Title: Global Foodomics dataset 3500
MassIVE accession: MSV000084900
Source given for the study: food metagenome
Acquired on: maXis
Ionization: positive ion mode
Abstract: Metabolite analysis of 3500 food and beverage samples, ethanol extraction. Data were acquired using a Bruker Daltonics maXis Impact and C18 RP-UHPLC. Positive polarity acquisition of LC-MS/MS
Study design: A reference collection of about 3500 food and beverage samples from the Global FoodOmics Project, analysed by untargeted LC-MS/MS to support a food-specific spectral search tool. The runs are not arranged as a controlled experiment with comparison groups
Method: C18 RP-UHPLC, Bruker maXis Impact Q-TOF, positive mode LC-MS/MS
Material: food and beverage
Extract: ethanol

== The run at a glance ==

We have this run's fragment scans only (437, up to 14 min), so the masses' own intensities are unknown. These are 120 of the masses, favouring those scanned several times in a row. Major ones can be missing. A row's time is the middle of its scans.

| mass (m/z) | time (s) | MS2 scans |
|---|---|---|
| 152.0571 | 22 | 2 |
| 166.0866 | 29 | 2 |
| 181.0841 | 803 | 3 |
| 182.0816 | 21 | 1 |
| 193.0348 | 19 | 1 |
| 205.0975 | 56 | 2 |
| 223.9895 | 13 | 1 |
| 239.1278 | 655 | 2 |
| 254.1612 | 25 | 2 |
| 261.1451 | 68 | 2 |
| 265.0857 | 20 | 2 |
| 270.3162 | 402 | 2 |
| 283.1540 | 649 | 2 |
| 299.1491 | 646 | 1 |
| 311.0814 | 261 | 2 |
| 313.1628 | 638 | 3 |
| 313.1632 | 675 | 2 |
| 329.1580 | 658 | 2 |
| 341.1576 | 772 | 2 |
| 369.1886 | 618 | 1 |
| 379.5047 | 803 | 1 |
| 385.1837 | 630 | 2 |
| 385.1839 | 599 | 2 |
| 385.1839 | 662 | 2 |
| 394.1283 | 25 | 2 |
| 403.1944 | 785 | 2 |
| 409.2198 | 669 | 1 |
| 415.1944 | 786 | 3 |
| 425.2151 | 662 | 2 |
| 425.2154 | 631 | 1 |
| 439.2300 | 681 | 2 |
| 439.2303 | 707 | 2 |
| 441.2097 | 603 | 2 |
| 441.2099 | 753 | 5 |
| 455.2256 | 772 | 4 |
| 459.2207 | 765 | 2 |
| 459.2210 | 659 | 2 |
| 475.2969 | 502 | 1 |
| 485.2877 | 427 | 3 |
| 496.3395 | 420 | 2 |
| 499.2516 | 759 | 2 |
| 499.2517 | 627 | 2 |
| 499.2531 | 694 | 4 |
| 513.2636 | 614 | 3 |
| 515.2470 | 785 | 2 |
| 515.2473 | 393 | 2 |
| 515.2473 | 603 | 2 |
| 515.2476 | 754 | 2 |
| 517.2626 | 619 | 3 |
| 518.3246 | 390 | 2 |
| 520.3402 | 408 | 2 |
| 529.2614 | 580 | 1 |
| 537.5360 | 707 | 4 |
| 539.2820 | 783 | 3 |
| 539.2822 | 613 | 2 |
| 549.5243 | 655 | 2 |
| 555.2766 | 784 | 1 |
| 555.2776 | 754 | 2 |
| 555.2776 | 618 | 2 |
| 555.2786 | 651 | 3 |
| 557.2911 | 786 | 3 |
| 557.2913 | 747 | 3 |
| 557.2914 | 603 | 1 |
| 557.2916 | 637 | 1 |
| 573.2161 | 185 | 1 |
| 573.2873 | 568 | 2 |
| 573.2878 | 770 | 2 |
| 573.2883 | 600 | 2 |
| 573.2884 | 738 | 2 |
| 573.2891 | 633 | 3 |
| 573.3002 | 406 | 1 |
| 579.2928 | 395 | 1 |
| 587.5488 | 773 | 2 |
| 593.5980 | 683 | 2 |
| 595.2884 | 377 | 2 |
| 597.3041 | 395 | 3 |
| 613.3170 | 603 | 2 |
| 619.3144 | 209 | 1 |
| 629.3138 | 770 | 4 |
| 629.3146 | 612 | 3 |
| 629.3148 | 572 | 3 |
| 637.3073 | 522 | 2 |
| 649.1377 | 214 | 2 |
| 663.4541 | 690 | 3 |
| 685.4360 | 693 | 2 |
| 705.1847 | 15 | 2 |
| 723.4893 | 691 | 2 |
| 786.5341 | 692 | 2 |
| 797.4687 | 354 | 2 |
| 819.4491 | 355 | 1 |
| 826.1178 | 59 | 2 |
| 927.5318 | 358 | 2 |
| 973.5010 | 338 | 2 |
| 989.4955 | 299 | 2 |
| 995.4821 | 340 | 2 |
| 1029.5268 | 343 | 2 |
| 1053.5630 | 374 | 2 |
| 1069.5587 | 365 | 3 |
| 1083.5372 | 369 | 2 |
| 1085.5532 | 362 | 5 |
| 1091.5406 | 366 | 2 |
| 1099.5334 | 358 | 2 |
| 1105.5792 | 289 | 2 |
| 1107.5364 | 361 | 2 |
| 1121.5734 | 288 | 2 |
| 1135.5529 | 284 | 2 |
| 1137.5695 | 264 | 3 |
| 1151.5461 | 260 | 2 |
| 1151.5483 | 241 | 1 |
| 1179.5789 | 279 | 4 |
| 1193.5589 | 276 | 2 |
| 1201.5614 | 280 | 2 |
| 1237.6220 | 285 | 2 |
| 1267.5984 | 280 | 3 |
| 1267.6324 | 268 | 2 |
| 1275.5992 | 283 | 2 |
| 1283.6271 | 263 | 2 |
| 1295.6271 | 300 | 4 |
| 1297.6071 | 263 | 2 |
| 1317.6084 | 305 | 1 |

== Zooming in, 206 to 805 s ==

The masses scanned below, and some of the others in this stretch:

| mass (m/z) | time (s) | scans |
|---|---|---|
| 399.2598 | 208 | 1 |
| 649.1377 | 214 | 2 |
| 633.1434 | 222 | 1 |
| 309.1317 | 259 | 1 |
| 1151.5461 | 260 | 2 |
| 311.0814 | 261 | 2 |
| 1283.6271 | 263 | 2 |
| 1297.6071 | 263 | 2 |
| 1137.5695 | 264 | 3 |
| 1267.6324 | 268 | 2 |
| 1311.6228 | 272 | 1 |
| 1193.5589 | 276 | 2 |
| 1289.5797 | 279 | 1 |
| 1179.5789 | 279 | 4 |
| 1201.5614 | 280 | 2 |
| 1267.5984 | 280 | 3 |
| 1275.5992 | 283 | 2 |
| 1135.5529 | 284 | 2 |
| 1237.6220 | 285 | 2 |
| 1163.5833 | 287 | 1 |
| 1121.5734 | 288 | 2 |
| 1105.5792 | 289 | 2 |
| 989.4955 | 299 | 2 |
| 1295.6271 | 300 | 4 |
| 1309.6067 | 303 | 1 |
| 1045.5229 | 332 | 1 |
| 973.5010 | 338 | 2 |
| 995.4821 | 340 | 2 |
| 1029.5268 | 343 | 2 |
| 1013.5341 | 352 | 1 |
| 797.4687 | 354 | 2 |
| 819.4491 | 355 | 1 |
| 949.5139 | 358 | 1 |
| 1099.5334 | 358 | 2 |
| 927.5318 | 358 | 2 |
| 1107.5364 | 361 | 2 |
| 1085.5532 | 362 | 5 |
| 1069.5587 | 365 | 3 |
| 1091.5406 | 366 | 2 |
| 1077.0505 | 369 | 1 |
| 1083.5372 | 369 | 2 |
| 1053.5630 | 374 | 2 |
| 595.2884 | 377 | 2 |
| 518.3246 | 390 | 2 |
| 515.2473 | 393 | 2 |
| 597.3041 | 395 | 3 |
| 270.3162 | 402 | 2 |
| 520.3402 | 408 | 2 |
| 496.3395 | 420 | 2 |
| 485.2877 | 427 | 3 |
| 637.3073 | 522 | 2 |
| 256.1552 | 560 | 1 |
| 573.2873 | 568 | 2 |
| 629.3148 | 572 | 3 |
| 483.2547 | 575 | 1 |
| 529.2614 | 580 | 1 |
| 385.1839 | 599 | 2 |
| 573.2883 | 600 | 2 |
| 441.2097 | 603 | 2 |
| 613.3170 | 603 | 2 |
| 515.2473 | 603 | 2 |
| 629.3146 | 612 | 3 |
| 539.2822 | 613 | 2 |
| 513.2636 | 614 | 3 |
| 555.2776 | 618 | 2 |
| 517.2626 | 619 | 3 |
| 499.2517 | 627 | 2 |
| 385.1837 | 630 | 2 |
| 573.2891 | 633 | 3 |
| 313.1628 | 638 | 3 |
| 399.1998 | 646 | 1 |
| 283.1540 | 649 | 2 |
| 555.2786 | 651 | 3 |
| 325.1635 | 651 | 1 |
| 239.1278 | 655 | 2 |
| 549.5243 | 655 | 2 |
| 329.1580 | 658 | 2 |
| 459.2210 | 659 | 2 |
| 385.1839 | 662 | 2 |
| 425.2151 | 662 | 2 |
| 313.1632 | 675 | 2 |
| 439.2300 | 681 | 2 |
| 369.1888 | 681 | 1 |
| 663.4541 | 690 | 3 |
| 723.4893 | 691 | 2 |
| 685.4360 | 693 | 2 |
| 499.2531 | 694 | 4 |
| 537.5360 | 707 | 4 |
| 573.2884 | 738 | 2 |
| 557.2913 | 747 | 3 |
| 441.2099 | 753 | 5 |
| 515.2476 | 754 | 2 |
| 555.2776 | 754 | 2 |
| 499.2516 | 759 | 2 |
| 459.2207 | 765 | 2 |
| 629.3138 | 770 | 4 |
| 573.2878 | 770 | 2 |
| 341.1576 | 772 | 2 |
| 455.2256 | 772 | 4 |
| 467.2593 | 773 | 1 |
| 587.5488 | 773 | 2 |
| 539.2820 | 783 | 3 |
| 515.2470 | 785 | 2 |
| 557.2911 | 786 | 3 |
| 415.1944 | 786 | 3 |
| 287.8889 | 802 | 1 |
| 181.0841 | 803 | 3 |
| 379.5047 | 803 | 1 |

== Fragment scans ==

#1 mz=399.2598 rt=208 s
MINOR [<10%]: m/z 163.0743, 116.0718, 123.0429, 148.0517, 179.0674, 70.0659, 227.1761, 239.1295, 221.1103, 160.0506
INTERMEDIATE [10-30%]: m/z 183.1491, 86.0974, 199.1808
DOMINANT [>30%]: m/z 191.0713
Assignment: Ion formula probably C19H35N4O5+. This scan alone may not settle the call. (p = 0.55).
Peak formulas, by exact mass:
  70.0659 C4H8N+
  86.0974 C5H12N+
  116.0718 C5H10NO2+
  148.0517 C7H6N3O+
  179.0674 C5H11N2O5+
  191.0713 C11H11O3+
  199.1808 C11H23N2O+
  227.1761 C12H23N2O2+
  239.1295 C13H19O4+

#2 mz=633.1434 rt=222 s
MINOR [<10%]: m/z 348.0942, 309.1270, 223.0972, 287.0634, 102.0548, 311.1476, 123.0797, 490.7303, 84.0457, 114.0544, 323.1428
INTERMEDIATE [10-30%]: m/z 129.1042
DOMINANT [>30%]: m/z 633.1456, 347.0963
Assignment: Small ions: 102.0548 C4H8NO2+, 84.0457 C4H6NO+.

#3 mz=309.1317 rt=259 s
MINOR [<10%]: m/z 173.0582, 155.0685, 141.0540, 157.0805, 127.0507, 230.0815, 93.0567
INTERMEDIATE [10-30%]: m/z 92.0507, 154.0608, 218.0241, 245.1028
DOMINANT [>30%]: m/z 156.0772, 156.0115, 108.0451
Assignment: Small ions: 156.0772 C6H10N3O2+, 108.0451 C6H6NO+, 92.0507 C6H6N+.

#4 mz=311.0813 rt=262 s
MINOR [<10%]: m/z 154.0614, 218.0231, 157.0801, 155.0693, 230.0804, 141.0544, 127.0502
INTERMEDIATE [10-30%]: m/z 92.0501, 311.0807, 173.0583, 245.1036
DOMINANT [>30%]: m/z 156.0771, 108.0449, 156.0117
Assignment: Likely Sulfadimethoxine, COc1cc(NS(=O)(=O)c2ccc(N)cc2)nc(OC)n1 (C12H14N4O4S, [M+H]+). (p = 0.79). Likely class: Benzene and substituted derivatives.
Structure candidates for C12H14N4O4S [M+H]+, most likely first:
  Sulfadimethoxine, COc1cc(NS(=O)(=O)c2ccc(N)cc2)nc(OC)n1, p=79%
  sulphamoprine, COc1cc(OC)nc(NS(=O)(=O)c2ccc(N)cc2)n1, p=9%
  Sulfadoxine, COc1ncnc(NS(=O)(=O)c2ccc(N)cc2)c1OC, p=5%
  not listed, p=7%
Peak formulas, by exact mass:
  92.0501 C6H6N+ from *c1ccc(N)cc1
  108.0449 C6H6NO+
  127.0502 C5H7N2O2+
  154.0614 C6H8N3O2+ from *Nc1cc(OC)nc(OC)n1
  156.0117 C6H6NO2S+ from *S(=O)(=O)c1ccc(N)cc1
  156.0771 C6H10N3O2+ from *Nc1cc(OC)nc(OC)n1
  311.0807 C12H15N4O4S+ (precursor)

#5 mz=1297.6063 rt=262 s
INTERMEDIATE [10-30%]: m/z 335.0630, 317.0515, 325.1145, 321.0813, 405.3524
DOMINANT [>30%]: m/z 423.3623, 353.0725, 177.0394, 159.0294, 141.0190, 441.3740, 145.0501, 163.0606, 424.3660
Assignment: The ion is C60H97O30+. (p = 0.99).
Peak formulas, by exact mass:
  141.0190 C6H5O4+
  145.0501 C6H9O4+
  159.0294 C6H7O5+
  163.0606 C6H11O5+
  317.0515 C12H13O10+
  325.1145 C12H21O10+
  335.0630 C12H15O11+
  353.0725 C12H17O12+
  405.3524 C30H45+
  441.3740 C30H49O2+

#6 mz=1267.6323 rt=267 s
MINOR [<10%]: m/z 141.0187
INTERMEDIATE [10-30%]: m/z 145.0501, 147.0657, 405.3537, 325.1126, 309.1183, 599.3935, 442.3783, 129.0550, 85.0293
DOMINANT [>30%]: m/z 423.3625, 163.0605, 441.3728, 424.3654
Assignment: The ion is C60H99O28+. This scan alone may not settle the call.

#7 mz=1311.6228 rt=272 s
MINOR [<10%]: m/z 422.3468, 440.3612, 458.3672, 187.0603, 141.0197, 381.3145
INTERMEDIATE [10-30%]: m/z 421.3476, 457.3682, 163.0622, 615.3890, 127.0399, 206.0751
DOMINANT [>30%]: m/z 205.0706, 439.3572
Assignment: Small ions: 141.0197 C6H5O4+, 127.0399 C6H7O3+.

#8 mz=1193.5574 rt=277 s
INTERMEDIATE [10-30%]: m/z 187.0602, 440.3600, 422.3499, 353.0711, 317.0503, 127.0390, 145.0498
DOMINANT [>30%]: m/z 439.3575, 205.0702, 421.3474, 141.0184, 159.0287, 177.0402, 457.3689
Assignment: Likely formula C56H88O27 ([M+H]+, ion C56H89O27+).

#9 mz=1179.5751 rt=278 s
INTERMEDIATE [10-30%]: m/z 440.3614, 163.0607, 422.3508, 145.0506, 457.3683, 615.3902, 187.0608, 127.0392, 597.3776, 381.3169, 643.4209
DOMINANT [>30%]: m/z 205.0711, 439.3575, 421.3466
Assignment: Likely formula C56H90O26 ([M+H]+, ion C56H91O26+).

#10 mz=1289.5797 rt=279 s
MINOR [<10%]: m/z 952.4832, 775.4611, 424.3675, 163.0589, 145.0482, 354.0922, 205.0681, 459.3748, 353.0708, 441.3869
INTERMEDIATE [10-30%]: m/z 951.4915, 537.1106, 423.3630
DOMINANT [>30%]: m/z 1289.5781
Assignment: Likely formula C59H94O29 ([M+Na]+, ion C59H94NaO29+). This ion alone may not settle the call. (p = 0.83).
Peak formulas, by exact mass:
  145.0482 C4H10NaO4+
  353.0708 C10H18NaO12+
  354.0922 C23H14O4+•
  951.4915 C38H79O26+
  1289.5781 C59H94NaO29+ (precursor)

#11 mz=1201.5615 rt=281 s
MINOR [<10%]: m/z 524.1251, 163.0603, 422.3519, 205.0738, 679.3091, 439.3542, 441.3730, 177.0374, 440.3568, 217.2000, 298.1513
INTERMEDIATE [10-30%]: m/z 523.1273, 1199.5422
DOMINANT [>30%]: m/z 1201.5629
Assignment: Comes out with scan 9, and together they fit one molecule, C56H90O26, as [M+H]+ there and [M+Na]+ here. So this ion is probably C56H90NaO26+.

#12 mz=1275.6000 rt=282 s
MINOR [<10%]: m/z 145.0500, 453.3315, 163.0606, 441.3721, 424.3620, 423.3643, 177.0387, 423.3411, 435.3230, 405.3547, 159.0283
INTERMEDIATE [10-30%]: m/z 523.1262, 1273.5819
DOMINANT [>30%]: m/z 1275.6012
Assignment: Ion formula probably C59H96NaO28+. This scan alone may not settle the call.

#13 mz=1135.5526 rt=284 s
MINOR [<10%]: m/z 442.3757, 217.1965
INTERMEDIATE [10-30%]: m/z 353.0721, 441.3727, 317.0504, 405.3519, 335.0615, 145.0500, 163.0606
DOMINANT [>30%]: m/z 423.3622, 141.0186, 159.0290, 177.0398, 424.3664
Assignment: Likely formula C54H86O25 ([M+H]+, ion C54H87O25+). (p = 0.98). Likely class: Prenol lipids.
Peak formulas, by exact mass:
  141.0186 C6H5O4+
  145.0500 C6H9O4+
  159.0290 C6H7O5+
  163.0606 C6H11O5+
  177.0398 C6H9O6+
  217.1965 C16H25+
  335.0615 C12H15O11+
  353.0721 C12H17O12+

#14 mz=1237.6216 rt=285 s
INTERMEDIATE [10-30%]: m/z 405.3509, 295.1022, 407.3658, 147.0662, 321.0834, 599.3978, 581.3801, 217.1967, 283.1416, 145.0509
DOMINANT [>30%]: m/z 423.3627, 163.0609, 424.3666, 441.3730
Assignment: Ion formula probably C59H97O27+. This ion alone may not settle the call.

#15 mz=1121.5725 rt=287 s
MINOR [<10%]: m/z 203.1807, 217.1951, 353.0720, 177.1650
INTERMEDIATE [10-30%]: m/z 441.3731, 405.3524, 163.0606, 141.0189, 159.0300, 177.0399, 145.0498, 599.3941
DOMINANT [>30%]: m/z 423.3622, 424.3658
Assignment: The ion is C54H89O24+.

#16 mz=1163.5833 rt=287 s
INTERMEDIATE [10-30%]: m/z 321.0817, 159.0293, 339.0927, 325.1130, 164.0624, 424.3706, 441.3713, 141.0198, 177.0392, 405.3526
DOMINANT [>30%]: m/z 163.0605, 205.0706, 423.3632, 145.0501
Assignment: Likely formula C56H90O25 ([M+H]+, ion C56H91O25+). (p = 0.88).
Peak formulas, by exact mass:
  141.0198 C6H5O4+
  145.0501 C6H9O4+
  159.0293 C6H7O5+
  163.0605 C6H11O5+
  339.0927 C12H19O11+
  405.3526 C30H45+
  423.3632 C30H47O+
  424.3706 C30H48O+•

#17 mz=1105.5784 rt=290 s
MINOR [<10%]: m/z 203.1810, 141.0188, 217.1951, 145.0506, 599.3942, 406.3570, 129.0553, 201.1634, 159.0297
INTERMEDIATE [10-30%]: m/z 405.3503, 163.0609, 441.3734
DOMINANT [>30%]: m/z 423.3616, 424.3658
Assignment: The ion is C54H89O23+. This scan alone may not settle the call.

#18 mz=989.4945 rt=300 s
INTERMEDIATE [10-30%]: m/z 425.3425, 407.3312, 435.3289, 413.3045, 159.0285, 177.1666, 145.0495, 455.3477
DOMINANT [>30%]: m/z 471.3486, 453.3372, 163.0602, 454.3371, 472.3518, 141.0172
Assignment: Unassigned.

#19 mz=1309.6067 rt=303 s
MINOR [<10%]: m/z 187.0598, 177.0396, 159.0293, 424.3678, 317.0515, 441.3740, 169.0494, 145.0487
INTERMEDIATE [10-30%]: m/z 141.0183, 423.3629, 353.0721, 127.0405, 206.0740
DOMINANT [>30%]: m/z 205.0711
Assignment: Ion formula probably C61H97O30+. (p = 0.88).
Peak formulas, by exact mass:
  127.0405 C6H7O3+
  141.0183 C6H5O4+
  159.0293 C6H7O5+
  177.0396 C6H9O6+
  205.0711 C8H13O6+
  317.0515 C12H13O10+
  353.0721 C12H17O12+
  423.3629 C30H47O+
  441.3740 C30H49O2+

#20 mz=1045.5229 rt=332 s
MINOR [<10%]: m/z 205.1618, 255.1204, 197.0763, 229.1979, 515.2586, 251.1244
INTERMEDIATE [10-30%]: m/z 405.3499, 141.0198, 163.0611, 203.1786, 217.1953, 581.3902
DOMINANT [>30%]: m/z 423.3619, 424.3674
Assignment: Small ions: 141.0198 C6H5O4+.

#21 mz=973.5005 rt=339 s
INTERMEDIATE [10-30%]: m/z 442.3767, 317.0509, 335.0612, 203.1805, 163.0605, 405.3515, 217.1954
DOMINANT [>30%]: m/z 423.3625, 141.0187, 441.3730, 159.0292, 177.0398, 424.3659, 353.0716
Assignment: Unassigned.

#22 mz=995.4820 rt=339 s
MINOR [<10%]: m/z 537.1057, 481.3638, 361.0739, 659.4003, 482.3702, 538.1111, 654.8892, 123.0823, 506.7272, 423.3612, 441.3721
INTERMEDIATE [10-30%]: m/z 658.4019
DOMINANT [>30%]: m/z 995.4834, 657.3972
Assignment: The ion is C48H76NaO20+. This scan alone may not settle the call.

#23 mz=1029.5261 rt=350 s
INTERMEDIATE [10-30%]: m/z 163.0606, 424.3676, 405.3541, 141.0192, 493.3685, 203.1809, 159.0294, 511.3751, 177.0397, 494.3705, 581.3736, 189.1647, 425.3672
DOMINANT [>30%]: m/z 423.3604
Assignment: Ion formula probably C51H81O21+.

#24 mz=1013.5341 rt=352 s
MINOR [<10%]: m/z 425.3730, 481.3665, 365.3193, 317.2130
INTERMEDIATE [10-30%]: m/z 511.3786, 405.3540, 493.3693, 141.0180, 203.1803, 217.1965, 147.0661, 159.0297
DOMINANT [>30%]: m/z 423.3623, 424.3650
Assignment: No confident match or formula.

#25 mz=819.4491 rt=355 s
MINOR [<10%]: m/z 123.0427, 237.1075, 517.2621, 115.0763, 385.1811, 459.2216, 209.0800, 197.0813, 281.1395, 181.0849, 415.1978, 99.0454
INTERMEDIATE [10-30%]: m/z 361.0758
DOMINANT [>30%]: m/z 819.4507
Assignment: Likely formula C42H68O14 ([M+Na]+, ion C42H68NaO14+). This scan alone may not settle the call. (p = 0.71).
Structure candidates for C42H68O14 [M+Na]+, most likely first:
  Soyasaponin III, CC1(C)CC(O)C2(C)CCC3(C)C(=CCC4C5(C)CCC(OC6OC(C(=O)O)C(O)C(O)C6OC6OC(CO)C(O)C(O)C6O)C(C)(CO)C5CCC43C)C2C1, p=28%
  CC1(C)CC2C3=CCC4C5(C)CCC(OC6OC(C(=O)O)C(O)C(O)C6OC6OC(CO)C(O)C(O)C6O)C(C)(CO)C5CCC4(C)C3(C)CCC2(C)CC1O, p=8%
  CC1(C)CCC2(CO)C(O)CC3(C)C(=CCC4C5(C)CCC(OC6OC(C(=O)O)C(O)C(O)C6OC6OC(CO)C(O)C(O)C6O)C(C)(C)C5CCC43C)C2C1, p=3%
  not listed, p=61%
Peak formulas, by exact mass:
  99.0454 C5H7O2+
  115.0763 C6H11O2+
  281.1395 C15H21O5+
  361.0758 C12H18NaO11+
  459.2216 C20H36NaO10+
  819.4507 C42H68NaO14+ (precursor)

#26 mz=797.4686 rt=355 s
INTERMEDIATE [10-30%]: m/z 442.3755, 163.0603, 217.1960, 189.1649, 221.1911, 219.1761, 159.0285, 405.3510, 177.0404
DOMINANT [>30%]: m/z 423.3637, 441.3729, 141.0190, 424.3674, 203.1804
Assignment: Comes out with scan 25, and together they fit one molecule, C42H68O14, as [M+Na]+ there and [M+H]+ here. [M+H]+ of C42H68O14; a weak lead is Soyasaponin III, CC1(C)CC(O)C2(C)CCC3(C)C(=CCC4C5(C)CCC(OC6OC(C(=O)O)C(O)C(O)C6OC6OC(CO)C(O)C(O)C6O)C(C)(CO)C5CCC43C)C2C1 or something close to it. (p = 0.69). Likely class: Prenol lipids.
Peak formulas, by exact mass:
  141.0190 C6H5O4+
  163.0603 C6H11O5+
  177.0404 C6H9O6+
  189.1649 C14H21+
  203.1804 C15H23+
  217.1960 C16H25+
  219.1761 C15H23O+
  221.1911 C15H25O+
  423.3637 C30H47O+

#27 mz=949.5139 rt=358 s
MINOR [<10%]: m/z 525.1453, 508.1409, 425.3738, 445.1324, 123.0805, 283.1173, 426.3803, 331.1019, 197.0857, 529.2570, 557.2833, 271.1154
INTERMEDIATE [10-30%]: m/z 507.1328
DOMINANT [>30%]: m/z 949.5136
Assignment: Likely CC1OC(OC2C(OC3C(OC4CCC5(C)C(CCC6(C)C5CC=C5C7CC(C)(C)CC(O)C7(C)CCC56C)C4(C)C)OC(C(=O)O)C(O)C3O)OC(CO)C(O)C2O)C(O)C(O)C1O or a close isomer (C48H78O17, [M+Na]+). (p = 0.76).
Structure candidates for C48H78O17 [M+Na]+, most likely first:
  CC1OC(OC2C(OC3C(OC4CCC5(C)C(CCC6(C)C5CC=C5C7CC(C)(C)CC(O)C7(C)CCC56C)C4(C)C)OC(C(=O)O)C(O)C3O)OC(CO)C(O)C2O)C(O)C(O)C1O, p=47%
  COC(=O)C12CCC(C)(C)CC1C1=CCC3C4(C)CCC(OC5OCC(O)C(O)C5OC5OC(C)C(O)C(OC6OC(CO)C(O)C(O)C6O)C5O)C(C)(CO)C4CCC3(C)C1(C)CC2, p=8%
  not listed, p=45%
Peak formulas, by exact mass:
  283.1173 C12H20NaO6+
  331.1019 C12H20NaO9+
  525.1453 C18H30NaO16+
  949.5136 C48H78NaO17+ (precursor)

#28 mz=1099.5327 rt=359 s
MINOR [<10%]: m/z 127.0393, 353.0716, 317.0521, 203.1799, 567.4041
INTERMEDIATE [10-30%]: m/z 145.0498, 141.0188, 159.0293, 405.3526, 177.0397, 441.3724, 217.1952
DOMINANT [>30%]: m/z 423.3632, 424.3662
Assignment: Likely formula C54H82O23 ([M+H]+, ion C54H83O23+). (p = 0.87). Likely class: Prenol lipids.
Structure candidates for C54H82O23 [M+H]+, most likely first:
  AzII, CC1=C(O)C(=O)CC(OC2CC(C)(C)CC3C4=CCC5C6(C)CCC(OC7OC(C(=O)O)C(O)C(O)C7OC7OC(C(=O)O)C(O)C(O)C7OC7OC(CO)C(O)C(O)C7O)C(C)(CO)C6CCC5(C)C4(C)CCC23C)O1, p=47%
  not listed, p=53%
Peak formulas, by exact mass:
  127.0393 C6H7O3+
  141.0188 C6H5O4+
  145.0498 C6H9O4+
  159.0293 C6H7O5+
  177.0397 C6H9O6+
  203.1799 C15H23+
  317.0521 C12H13O10+
  405.3526 C30H45+
  423.3632 C30H47O+

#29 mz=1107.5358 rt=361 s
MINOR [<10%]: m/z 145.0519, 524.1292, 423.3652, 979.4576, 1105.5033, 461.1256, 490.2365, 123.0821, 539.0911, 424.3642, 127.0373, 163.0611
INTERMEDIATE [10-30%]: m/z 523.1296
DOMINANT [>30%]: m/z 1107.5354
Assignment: Likely formula C54H84O22 ([M+Na]+, ion C54H84NaO22+).

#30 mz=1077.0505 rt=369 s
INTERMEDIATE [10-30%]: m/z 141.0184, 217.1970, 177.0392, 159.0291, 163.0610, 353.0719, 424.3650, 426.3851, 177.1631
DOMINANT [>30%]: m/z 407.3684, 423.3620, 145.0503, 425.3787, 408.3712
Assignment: No annotation.

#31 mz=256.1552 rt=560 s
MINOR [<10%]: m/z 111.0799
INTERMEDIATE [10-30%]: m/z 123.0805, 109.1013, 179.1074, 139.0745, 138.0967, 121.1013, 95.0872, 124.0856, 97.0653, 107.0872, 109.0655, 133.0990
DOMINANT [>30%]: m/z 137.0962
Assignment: Formula candidates: C13H22NO4+ 0.86. If C13H22NO4+: assigned product ions: 179.1074 C11H15O2+, 137.0962 C9H13O+, 121.1013 C9H13+, 109.1013 C8H13+, 109.0655 C7H9O+, 107.0872 C8H11+, 97.0653 C6H9O+.

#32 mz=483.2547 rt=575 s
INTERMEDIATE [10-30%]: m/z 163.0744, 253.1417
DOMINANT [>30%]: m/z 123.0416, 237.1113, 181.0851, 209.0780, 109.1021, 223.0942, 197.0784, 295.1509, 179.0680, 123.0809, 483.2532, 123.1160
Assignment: Small ions: 109.1021 C8H13+.

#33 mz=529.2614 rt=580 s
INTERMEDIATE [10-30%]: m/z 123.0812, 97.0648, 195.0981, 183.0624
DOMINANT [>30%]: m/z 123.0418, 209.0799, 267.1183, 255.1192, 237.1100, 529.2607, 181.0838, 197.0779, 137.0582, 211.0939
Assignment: Not annotated.

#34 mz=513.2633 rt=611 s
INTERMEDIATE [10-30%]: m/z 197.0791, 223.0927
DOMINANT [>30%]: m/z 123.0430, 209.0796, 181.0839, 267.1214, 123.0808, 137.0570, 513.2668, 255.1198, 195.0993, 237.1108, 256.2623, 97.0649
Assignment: No confident match or formula.

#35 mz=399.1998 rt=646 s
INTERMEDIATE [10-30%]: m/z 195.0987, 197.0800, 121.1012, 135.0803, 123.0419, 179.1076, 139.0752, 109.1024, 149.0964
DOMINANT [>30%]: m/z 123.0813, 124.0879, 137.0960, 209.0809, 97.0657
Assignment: Small ions: 121.1012 C9H13+, 109.1024 C8H13+, 97.0657 C6H9O+.

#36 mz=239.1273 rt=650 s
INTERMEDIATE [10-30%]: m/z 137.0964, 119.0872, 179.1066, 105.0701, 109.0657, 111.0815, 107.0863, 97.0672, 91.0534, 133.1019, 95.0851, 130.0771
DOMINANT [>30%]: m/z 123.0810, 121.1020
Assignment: Ion formula probably C13H19O4+. This ion alone may not settle the call. (p = 0.54).
Peak formulas, by exact mass:
  105.0701 C8H9+
  107.0863 C8H11+
  109.0657 C7H9O+
  111.0815 C7H11O+
  119.0872 C9H11+
  121.1020 C9H13+
  133.1019 C10H13+
  137.0964 C9H13O+

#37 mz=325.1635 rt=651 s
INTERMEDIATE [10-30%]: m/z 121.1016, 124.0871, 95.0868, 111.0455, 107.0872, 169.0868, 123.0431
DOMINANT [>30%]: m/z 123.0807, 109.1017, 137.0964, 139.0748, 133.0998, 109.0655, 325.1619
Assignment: Small ions: 124.0871 C6H10N3+, 121.1016 C9H13+, 111.0455 C6H7O2+, 109.1017 C8H13+, 109.0655 C7H9O+, 95.0868 C7H11+.

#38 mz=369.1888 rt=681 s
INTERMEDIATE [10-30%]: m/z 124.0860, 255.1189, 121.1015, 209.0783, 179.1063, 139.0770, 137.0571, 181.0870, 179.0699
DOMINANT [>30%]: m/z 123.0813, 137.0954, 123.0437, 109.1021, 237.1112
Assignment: Ion formula probably C17H30NaO7+. This ion alone may not settle the call. (p = 0.74).
Peak formulas, by exact mass:
  109.1021 C8H13+
  121.1015 C9H13+
  137.0954 C7H14NaO+
  139.0770 C8H11O2+
  179.0699 C8H12NaO3+
  179.1063 C9H16NaO2+

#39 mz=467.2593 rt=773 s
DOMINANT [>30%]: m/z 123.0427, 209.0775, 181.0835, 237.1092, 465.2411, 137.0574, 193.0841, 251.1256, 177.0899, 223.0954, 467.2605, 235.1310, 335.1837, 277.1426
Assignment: No annotation.

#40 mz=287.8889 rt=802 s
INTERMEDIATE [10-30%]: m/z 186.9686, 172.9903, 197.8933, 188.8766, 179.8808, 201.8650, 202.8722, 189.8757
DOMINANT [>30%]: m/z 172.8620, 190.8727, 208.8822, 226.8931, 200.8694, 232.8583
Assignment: Reads as inorganic or metal-containing ion. (p = 0.80)

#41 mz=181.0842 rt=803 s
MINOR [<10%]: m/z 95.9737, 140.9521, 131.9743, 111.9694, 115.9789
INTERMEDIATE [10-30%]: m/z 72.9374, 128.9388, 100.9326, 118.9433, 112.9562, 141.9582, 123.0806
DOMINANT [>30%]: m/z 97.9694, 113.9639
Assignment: Reads as inorganic or metal-containing ion. (p = 0.80)

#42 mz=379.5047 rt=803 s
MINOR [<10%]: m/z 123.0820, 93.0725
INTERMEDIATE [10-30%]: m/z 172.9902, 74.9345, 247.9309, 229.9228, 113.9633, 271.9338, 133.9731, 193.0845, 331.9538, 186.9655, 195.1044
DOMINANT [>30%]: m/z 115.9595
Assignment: Reads as inorganic or metal-containing ion. (p = 0.65)

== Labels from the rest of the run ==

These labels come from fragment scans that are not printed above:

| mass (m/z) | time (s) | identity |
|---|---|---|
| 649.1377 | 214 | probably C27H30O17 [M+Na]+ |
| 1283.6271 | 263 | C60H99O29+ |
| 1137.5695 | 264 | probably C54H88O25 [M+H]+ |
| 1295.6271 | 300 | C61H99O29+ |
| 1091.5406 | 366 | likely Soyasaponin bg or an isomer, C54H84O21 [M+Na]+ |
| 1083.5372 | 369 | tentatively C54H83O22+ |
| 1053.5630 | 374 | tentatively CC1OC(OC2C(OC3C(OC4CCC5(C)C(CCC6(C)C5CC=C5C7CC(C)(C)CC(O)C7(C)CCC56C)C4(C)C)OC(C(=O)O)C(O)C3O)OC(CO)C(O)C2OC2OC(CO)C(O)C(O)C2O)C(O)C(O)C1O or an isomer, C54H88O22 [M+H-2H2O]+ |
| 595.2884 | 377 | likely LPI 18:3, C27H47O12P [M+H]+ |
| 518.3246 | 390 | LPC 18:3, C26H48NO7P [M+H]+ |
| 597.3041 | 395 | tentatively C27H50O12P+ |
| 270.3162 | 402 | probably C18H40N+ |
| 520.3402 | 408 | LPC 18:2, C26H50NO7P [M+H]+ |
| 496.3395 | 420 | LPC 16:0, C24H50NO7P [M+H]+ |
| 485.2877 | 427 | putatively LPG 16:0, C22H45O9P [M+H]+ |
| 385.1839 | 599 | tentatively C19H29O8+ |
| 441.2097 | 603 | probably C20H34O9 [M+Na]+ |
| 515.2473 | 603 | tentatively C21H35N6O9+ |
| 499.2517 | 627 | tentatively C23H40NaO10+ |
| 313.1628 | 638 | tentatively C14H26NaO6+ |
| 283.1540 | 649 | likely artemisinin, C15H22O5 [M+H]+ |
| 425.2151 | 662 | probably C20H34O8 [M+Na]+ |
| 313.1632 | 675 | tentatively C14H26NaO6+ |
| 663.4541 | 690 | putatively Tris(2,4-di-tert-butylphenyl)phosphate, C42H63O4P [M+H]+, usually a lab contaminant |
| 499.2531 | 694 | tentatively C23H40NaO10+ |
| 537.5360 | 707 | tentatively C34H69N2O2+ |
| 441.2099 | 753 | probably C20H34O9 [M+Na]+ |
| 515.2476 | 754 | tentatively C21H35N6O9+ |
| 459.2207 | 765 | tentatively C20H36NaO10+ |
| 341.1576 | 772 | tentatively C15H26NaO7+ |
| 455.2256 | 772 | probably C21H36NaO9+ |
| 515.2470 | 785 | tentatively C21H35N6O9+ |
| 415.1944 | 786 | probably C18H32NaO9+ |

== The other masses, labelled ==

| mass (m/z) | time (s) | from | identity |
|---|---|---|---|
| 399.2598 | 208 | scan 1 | tentatively C19H35N4O5+ |
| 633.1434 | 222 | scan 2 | no label |
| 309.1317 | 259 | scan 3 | no label |
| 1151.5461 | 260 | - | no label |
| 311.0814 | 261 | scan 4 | likely Sulfadimethoxine, C12H14N4O4S [M+H]+, often an added standard |
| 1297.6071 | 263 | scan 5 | C60H97O30+ |
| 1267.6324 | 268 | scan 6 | probably C60H99O28+ |
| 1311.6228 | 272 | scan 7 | no label |
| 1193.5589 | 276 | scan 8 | probably C56H88O27 [M+H]+ |
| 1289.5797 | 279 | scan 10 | probably C59H94O29 [M+Na]+ |
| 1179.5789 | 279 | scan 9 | probably C56H90O26 [M+H]+ |
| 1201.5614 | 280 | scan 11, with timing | probably [M+Na]+ of the molecule that gives 1179.5789 (C56H90O26) |
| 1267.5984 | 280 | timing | probably [M+H]+ of the molecule that gives 1289.5797 (C59H94O29) |
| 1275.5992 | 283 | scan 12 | tentatively C59H96NaO28+ |
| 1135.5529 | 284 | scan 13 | probably C54H86O25 [M+H]+ |
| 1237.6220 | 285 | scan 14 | tentatively C59H97O27+ |
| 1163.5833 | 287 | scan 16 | probably C56H90O25 [M+H]+ |
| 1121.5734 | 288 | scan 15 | probably C54H89O24+ |
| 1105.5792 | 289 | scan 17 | probably C54H89O23+ |
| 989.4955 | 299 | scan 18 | no label |
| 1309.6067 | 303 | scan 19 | tentatively C61H97O30+ |
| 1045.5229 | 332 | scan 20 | no label |
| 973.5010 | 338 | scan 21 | no label |
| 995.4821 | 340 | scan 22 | probably C48H76NaO20+ |
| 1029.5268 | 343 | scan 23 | tentatively C51H81O21+ |
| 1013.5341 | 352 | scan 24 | no label |
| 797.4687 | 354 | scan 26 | tentatively Soyasaponin III or an isomer, C42H68O14 [M+H]+ |
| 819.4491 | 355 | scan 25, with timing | probably [M+Na]+ of the molecule that gives 797.4687 (tentatively Soyasaponin III or an isomer) |
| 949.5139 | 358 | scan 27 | likely CC1OC(OC2C(OC3C(OC4CCC5(C)C(CCC6(C)C5CC=C5C7CC(C)(C)CC(O)C7(C)CCC56C)C4(C)C)OC(C(=O)O)C(O)C3O)OC(CO)C(O)C2O)C(O)C(O)C1O or an isomer, C48H78O17 [M+Na]+ |
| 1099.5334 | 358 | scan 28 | probably C54H82O23 [M+H]+ |
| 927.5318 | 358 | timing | probably [M+H]+ of the molecule that gives 949.5139 (C48H78O17) |
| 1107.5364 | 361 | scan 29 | probably C54H84O22 [M+Na]+ |
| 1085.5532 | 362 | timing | probably [M+H]+ of the molecule that gives 1107.5364 (C54H84O22) |
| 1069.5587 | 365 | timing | probably [M+H]+ of the molecule that gives 1091.5406 (likely Soyasaponin bg or an isomer) |
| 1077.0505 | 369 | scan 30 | no label |
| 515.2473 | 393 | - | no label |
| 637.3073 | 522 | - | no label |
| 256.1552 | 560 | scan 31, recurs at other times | no label (perhaps background, or a peak's tail) |
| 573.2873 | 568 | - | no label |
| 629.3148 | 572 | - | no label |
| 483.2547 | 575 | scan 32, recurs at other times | no label (perhaps background, or a peak's tail) |
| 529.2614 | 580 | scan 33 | no label |
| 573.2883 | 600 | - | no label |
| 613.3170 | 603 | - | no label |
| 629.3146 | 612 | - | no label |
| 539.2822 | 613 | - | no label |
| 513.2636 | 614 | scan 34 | no label |
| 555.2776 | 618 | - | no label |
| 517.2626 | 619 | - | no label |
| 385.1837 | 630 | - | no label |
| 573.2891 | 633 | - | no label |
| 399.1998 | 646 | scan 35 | no label |
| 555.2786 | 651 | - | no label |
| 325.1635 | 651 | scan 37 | no label |
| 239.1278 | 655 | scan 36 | tentatively C13H19O4+ |
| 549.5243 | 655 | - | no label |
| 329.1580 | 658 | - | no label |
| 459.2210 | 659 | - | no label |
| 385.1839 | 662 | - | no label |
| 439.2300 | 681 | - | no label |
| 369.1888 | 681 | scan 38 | tentatively C17H30NaO7+ |
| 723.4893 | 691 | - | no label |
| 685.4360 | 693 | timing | probably [M+Na]+ of the molecule that gives 663.4541 (putatively Tris(2,4-di-tert-butylphenyl)phosphate), usually a lab contaminant |
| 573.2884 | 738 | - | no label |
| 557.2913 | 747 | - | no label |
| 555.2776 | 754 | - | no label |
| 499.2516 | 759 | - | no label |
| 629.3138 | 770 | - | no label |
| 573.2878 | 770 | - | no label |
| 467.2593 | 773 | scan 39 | no label |
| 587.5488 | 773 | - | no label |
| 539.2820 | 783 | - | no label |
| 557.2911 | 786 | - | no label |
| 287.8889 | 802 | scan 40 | probably an inorganic or metal-containing ion |
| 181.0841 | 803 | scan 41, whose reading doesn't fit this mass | no label |
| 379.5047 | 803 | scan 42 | probably an inorganic or metal-containing ion |

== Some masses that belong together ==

- At 279 s, 2 masses probably come from one molecule, C59H94O29: 1289.5797 [M+Na]+ and 1267.5984 [M+H]+.
- At 279 s, 2 masses probably come from one molecule, C56H90O26: 1179.5789 [M+H]+ and 1201.5614 [M+Na]+.
- At 354 s, 2 masses probably come from one molecule, tentatively Soyasaponin III or an isomer (C42H68O14): 797.4687 [M+H]+ and 819.4491 [M+Na]+.
- At 358 s, 2 masses probably come from one molecule, likely CC1OC(OC2C(OC3C(OC4CCC5(C)C(CCC6(C)C5CC=C5C7CC(C)(C)CC(O)C7(C)CCC56C)C4(C)C)OC(C(=O)O)C(O)C3O)OC(CO)C(O)C2O)C(O)C(O)C1O or an isomer (C48H78O17): 949.5139 [M+Na]+ and 927.5318 [M+H]+.
- At 361 s, 2 masses probably come from one molecule, C54H84O22: 1107.5364 [M+Na]+ and 1085.5532 [M+H]+.
- At 366 s, 2 masses probably come from one molecule, likely Soyasaponin bg or an isomer (C54H84O21): 1091.5406 [M+Na]+ and 1069.5587 [M+H]+.
- At 690 s, 2 masses probably come from one molecule, putatively Tris(2,4-di-tert-butylphenyl)phosphate (C42H63O4P), usually a lab contaminant: 663.4541 [M+H]+ and 685.4360 [M+Na]+.